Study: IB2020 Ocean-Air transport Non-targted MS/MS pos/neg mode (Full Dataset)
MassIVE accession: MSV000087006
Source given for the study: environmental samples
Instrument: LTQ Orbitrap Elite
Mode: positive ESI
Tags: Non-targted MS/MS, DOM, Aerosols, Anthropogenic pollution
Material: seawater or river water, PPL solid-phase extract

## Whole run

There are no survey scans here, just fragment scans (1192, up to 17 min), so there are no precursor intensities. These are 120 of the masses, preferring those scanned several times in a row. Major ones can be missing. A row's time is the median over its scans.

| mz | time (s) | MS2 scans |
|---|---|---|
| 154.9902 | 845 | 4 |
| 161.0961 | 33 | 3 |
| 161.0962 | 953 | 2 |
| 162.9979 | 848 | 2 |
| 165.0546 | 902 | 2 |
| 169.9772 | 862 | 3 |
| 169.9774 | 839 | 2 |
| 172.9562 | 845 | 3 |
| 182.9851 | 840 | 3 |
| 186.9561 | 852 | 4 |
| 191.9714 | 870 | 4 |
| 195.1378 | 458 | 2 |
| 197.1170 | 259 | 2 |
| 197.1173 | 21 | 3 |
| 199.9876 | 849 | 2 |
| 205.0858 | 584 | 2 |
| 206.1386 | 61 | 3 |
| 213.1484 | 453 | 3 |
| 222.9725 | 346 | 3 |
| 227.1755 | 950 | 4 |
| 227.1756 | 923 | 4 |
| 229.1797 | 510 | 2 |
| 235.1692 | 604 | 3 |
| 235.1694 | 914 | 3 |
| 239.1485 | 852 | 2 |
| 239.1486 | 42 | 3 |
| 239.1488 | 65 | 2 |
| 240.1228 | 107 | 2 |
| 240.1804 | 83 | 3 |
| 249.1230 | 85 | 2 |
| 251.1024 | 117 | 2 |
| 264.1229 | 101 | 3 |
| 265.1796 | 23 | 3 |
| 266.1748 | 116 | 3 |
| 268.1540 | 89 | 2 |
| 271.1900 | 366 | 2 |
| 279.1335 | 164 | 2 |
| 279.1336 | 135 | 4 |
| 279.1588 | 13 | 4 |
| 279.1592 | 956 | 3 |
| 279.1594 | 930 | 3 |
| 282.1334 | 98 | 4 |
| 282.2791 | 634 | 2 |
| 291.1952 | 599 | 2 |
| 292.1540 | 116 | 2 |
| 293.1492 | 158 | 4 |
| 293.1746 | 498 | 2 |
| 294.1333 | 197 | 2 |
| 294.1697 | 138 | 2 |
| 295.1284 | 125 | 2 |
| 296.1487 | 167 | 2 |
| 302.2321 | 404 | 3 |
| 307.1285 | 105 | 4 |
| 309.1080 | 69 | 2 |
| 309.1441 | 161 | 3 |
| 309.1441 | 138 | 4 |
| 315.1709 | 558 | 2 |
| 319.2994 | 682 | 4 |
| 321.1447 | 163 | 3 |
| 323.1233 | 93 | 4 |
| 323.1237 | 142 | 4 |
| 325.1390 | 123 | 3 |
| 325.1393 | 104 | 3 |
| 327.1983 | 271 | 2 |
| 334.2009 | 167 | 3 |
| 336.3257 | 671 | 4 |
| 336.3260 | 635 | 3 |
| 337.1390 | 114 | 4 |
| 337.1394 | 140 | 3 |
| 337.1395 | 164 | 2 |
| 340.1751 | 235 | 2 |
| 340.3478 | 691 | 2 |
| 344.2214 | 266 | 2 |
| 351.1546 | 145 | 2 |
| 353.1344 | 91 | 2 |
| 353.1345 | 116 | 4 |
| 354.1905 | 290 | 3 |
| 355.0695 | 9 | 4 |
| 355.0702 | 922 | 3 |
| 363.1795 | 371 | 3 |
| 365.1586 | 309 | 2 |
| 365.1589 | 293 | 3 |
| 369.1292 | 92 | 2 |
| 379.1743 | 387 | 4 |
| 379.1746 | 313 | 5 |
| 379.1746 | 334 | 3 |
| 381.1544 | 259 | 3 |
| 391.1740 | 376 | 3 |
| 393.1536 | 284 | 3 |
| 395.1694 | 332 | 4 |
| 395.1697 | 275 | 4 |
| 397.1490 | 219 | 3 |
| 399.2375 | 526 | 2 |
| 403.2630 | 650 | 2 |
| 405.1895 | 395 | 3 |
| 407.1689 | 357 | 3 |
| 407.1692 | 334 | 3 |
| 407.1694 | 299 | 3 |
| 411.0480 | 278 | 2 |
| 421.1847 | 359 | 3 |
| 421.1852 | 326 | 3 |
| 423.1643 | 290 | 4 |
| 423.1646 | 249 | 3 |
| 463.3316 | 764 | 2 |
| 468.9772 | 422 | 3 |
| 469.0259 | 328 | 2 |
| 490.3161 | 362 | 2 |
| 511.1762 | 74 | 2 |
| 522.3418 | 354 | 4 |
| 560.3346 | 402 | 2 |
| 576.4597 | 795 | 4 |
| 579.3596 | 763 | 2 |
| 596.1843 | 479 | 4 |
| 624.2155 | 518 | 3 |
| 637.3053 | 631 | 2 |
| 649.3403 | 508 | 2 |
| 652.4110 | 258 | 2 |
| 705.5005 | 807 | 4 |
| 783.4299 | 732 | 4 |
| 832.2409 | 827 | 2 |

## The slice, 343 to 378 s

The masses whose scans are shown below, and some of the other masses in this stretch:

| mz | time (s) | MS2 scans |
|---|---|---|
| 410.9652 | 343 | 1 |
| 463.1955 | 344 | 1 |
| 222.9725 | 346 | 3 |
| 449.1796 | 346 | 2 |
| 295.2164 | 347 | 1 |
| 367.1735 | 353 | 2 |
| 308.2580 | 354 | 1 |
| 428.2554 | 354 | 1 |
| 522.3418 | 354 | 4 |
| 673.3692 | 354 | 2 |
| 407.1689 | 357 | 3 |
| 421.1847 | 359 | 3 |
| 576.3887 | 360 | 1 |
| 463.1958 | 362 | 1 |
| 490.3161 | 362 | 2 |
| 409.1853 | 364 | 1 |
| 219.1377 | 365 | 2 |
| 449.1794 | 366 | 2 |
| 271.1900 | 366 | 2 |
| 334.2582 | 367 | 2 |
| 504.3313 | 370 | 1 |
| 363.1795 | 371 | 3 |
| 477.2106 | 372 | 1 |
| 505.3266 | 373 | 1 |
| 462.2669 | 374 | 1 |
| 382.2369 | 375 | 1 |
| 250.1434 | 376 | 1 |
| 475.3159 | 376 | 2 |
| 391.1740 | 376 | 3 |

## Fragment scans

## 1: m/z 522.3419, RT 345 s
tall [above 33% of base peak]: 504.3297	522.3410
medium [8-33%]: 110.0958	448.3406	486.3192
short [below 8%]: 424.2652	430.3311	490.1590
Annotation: Ion C29H48NO7+, likely [M+H]+ of C29H47NO7; structure open. Estimated probability 0.85.
Annotated peaks:
522.3410 = C29H48NO7+ (precursor)
504.3297 = C29H46NO6+ (loss of H2O)
486.3192 = C29H44NO5+ (loss of 2 H2O)
448.3406 = C27H46NO4+ (loss of C2H2O3)
110.0958 = C7H12N+

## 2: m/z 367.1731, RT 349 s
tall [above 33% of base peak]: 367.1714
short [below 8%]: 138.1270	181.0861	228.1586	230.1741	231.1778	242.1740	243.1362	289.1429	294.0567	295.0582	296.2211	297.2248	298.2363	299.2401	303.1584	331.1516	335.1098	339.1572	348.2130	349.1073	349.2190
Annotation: Losses from the precursor: 2 H2O to 331.1516. Small ions: 138.1270 C9H16N+. No formula scored well. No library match.

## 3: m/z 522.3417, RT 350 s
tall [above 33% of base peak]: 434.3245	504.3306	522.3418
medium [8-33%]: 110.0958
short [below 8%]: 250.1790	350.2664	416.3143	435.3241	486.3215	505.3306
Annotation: Tentative composition C29H48NO7+. Estimated probability 0.70.
Annotated peaks:
522.3418 = C29H48NO7+ (precursor)
504.3306 = C29H46NO6+ (loss of H2O)
434.3245 = C26H44NO4+ (loss of C3H4O3)
416.3143 = C26H42NO3+
110.0958 = C7H12N+

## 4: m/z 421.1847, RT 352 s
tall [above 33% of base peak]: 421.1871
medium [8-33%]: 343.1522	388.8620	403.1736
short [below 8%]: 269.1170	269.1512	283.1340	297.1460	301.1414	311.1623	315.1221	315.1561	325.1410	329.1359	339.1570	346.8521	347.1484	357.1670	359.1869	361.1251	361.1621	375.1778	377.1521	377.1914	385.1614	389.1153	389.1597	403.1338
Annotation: Losses from the precursor: H2O to 403.1736, CH2O2 to 375.1778, C2H4O2 to 361.1621, CH2O2 + H2O to 357.1670. No formula scored well. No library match.

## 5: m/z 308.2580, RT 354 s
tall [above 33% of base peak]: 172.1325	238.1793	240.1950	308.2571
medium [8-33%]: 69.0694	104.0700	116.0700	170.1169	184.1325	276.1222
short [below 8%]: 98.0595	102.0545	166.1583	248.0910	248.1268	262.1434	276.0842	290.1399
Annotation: Tentative composition C19H34NO2+. Estimated probability 0.85.
Annotated peaks:
308.2571 = C19H34NO2+ (precursor)
240.1950 = C14H26NO2+ (loss of C5H8)
238.1793 = C14H24NO2+ (loss of C5H10)
184.1325 = C10H18NO2+
172.1325 = C9H18NO2+
170.1169 = C9H16NO2+
116.0700 = C5H10NO2+
104.0700 = C4H10NO2+
69.0694 = C5H9+

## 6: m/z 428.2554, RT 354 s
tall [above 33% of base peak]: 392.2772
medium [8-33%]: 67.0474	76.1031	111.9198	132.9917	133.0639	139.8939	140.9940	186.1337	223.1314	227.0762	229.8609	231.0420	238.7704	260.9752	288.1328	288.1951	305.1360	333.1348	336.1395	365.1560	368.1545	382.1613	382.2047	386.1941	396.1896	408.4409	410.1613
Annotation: Losses from the precursor: HCl to 392.2772. Small ions: 133.0639 C9H9O+. No formula scored well. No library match.

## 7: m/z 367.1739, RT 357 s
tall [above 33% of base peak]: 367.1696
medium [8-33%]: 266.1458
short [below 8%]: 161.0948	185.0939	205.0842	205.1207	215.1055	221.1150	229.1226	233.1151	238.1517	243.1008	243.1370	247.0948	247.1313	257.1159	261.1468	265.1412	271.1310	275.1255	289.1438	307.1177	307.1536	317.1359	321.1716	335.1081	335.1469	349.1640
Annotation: Losses from the precursor: CH4O to 335.1469, C6H10O4 to 221.1150, C6H10O5 to 205.1207. No formula scored well. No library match.

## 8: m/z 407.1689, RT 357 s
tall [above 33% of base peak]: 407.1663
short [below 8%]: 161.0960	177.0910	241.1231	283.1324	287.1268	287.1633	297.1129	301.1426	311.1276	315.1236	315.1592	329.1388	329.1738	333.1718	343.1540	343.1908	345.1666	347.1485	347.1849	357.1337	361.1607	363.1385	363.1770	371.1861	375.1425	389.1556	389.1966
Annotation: The ion is C21H27O8+. A better scan would help confirm this.

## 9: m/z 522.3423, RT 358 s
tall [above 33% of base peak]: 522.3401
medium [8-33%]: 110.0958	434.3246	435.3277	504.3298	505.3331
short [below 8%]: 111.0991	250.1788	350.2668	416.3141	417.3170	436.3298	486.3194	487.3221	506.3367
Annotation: Tentative composition C29H48NO7+. Estimated probability 0.70.
Annotated peaks:
522.3401 = C29H48NO7+ (precursor)
504.3298 = C29H46NO6+ (loss of H2O)
486.3194 = C29H44NO5+ (loss of 2 H2O)
434.3246 = C26H44NO4+ (loss of C3H4O3)
416.3141 = C26H42NO3+
110.0958 = C7H12N+

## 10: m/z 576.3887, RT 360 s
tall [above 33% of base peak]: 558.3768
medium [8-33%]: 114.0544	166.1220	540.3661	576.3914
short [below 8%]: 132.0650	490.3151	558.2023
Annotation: Tentative composition C33H54NO7+. Estimated probability 0.76.
Annotated peaks:
576.3914 = C33H54NO7+ (precursor)
558.3768 = C33H52NO6+ (loss of H2O)
540.3661 = C33H50NO5+ (loss of 2 H2O)
490.3151 = C28H44NO6+ (loss of C5H10O)
166.1220 = C10H16NO+
132.0650 = C5H10NO3+
114.0544 = C5H8NO2+

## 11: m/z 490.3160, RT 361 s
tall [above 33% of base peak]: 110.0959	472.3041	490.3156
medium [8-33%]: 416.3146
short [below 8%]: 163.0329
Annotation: The ion is C28H44NO6+. Estimated probability 0.99.
Possible structures for C28H43NO6 [M+H]+ (probability):
18% Borrelidin, CC1CC(C)CC(C)C(O)C(C#N)=CC=CCC(C2CCCC2C(=O)O)OC(=O)CC(O)C(C)C1
82% none of these
Annotated peaks:
490.3156 = C28H44NO6+ (precursor)
472.3041 = C28H42NO5+ (loss of H2O)
416.3146 = C26H42NO3+ (loss of C2H2O3)
110.0959 = C7H12N+

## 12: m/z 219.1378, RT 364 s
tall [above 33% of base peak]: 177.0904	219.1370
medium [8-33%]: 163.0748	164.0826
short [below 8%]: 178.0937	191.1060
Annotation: The ion is C14H19O2+. Estimated probability 0.99.
Possible structures for C14H18O2 [M+H]+ (probability):
20% 2,2,7,7-tetramethyl-3,6-dihydrofuro[3,2-g][1]benzofuran, CC1(C)Cc2ccc3c(c2O1)OC(C)(C)C3
17% 2,2-dimethyl-7-(2-methylprop-2-enoxy)-3H-1-benzofuran, C=C(C)COc1cccc2c1OC(C)(C)C2
63% none of these
Annotated peaks:
219.1370 = C14H19O2+ (precursor)
191.1060 = C12H15O2+ (loss of C2H4)
177.0904 = C11H13O2+ (loss of C3H6)
164.0826 = C10H12O2+•
163.0748 = C10H11O2+ (loss of C4H8)

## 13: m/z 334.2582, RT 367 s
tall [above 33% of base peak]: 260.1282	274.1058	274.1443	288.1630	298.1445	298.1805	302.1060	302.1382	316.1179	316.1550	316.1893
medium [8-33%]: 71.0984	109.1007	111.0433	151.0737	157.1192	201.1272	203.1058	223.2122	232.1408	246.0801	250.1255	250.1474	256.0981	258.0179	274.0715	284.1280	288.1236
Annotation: Small ions: 111.0433 C6H7O2+, 109.1007 C8H13+. No formula scored well. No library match.

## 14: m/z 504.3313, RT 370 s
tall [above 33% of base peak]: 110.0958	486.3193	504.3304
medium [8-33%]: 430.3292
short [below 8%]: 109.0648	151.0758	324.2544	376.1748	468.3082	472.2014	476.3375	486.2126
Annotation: The ion is C29H46NO6+. Estimated probability 0.99.
Annotated peaks:
504.3304 = C29H46NO6+ (precursor)
486.3193 = C29H44NO5+ (loss of H2O)
430.3292 = C27H44NO3+ (loss of C2H2O3)
110.0958 = C7H12N+

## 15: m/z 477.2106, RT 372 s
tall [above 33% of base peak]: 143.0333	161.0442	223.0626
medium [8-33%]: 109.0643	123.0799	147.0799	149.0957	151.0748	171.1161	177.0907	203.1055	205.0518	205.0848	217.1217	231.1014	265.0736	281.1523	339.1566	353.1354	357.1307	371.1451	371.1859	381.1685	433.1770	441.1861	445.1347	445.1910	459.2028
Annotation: Tentative composition C25H33O9+. A better scan would help confirm this.

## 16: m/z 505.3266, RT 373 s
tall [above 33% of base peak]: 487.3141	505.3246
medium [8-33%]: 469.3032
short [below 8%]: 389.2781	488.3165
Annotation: The ion is C28H45N2O6+. Estimated probability 0.95.
Annotated peaks:
505.3246 = C28H45N2O6+ (precursor)
487.3141 = C28H43N2O5+ (loss of H2O)
469.3032 = C28H41N2O4+ (loss of 2 H2O)
389.2781 = C23H37N2O3+

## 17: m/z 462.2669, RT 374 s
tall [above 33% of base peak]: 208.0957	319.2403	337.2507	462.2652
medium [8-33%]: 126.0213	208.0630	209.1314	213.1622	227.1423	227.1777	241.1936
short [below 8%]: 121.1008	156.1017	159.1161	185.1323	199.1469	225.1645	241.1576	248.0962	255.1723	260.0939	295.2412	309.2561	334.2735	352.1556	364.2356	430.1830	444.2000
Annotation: Tentative composition C26H40NO4S+. Estimated probability 0.64.
Annotated peaks:
462.2652 = C26H40NO4S+ (precursor)
337.2507 = C24H33O+
319.2403 = C24H31+
295.2412 = C22H31+
241.1936 = C18H25+
227.1777 = C17H23+
227.1423 = C16H19O+
213.1622 = C16H21+
209.1314 = C16H17+
208.0957 = C11H14NO3+
208.0630 = C7H14NO4S+
199.1469 = C15H19+
159.1161 = C12H15+
126.0213 = C2H8NO3S+

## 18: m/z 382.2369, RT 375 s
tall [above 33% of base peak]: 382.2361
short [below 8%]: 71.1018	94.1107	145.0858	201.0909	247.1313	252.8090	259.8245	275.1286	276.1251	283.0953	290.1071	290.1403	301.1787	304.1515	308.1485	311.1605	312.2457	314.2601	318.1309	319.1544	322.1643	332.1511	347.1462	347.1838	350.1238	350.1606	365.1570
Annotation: Tentative composition C24H32NO3+. A better scan would help confirm this.

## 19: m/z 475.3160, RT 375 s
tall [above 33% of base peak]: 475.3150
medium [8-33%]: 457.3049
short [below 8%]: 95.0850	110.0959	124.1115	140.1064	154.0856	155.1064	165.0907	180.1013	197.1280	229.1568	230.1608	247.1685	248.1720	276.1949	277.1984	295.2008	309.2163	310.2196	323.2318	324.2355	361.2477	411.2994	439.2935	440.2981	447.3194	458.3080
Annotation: The ion is C27H43N2O5+. Estimated probability 0.95.
Annotated peaks:
475.3150 = C27H43N2O5+ (precursor)
457.3049 = C27H41N2O4+ (loss of H2O)
447.3194 = C26H43N2O4+ (loss of CO)
439.2935 = C27H39N2O3+ (loss of 2 H2O)
411.2994 = C26H39N2O2+ (loss of CH2O2 + H2O)
361.2477 = C21H33N2O3+
323.2318 = C18H31N2O3+
309.2163 = C17H29N2O3+
295.2008 = C16H27N2O3+
276.1949 = C17H26NO2+
247.1685 = C16H23O2+
229.1568 = C16H21O+
197.1280 = C10H17N2O2+
180.1013 = C10H14NO2+
165.0907 = C10H13O2+
155.1064 = C9H15O2+
154.0856 = C8H12NO2+
140.1064 = C8H14NO+
124.1115 = C8H14N+
110.0959 = C7H12N+
95.0850 = C7H11+

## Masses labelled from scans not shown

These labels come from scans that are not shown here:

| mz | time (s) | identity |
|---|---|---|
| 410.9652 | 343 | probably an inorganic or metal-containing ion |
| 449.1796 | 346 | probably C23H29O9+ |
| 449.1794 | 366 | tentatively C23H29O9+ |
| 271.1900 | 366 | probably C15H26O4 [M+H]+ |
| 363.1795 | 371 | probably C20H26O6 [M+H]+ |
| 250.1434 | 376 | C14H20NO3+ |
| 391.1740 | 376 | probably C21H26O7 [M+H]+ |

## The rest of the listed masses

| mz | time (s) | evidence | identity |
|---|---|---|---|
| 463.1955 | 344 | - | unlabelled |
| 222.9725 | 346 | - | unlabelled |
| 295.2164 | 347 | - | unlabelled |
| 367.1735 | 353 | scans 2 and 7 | unlabelled |
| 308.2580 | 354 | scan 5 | tentatively C19H34NO2+ |
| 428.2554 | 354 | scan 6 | unlabelled |
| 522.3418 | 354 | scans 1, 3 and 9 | probably C29H47NO7 [M+H]+ |
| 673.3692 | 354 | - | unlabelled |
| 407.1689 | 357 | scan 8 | probably C21H27O8+ |
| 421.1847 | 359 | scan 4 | unlabelled |
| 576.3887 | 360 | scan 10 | tentatively C33H54NO7+ |
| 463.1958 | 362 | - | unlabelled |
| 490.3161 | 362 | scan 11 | C28H44NO6+ |
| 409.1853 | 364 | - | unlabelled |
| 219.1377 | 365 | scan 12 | C14H19O2+ |
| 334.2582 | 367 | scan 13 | unlabelled |
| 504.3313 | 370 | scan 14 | C29H46NO6+ |
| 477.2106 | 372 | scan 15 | tentatively C25H33O9+ |
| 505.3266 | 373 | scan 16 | C28H45N2O6+ |
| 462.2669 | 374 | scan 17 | tentatively C26H40NO4S+ |
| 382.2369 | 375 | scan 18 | tentatively C24H32NO3+ |
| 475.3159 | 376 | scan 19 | C27H43N2O5+ |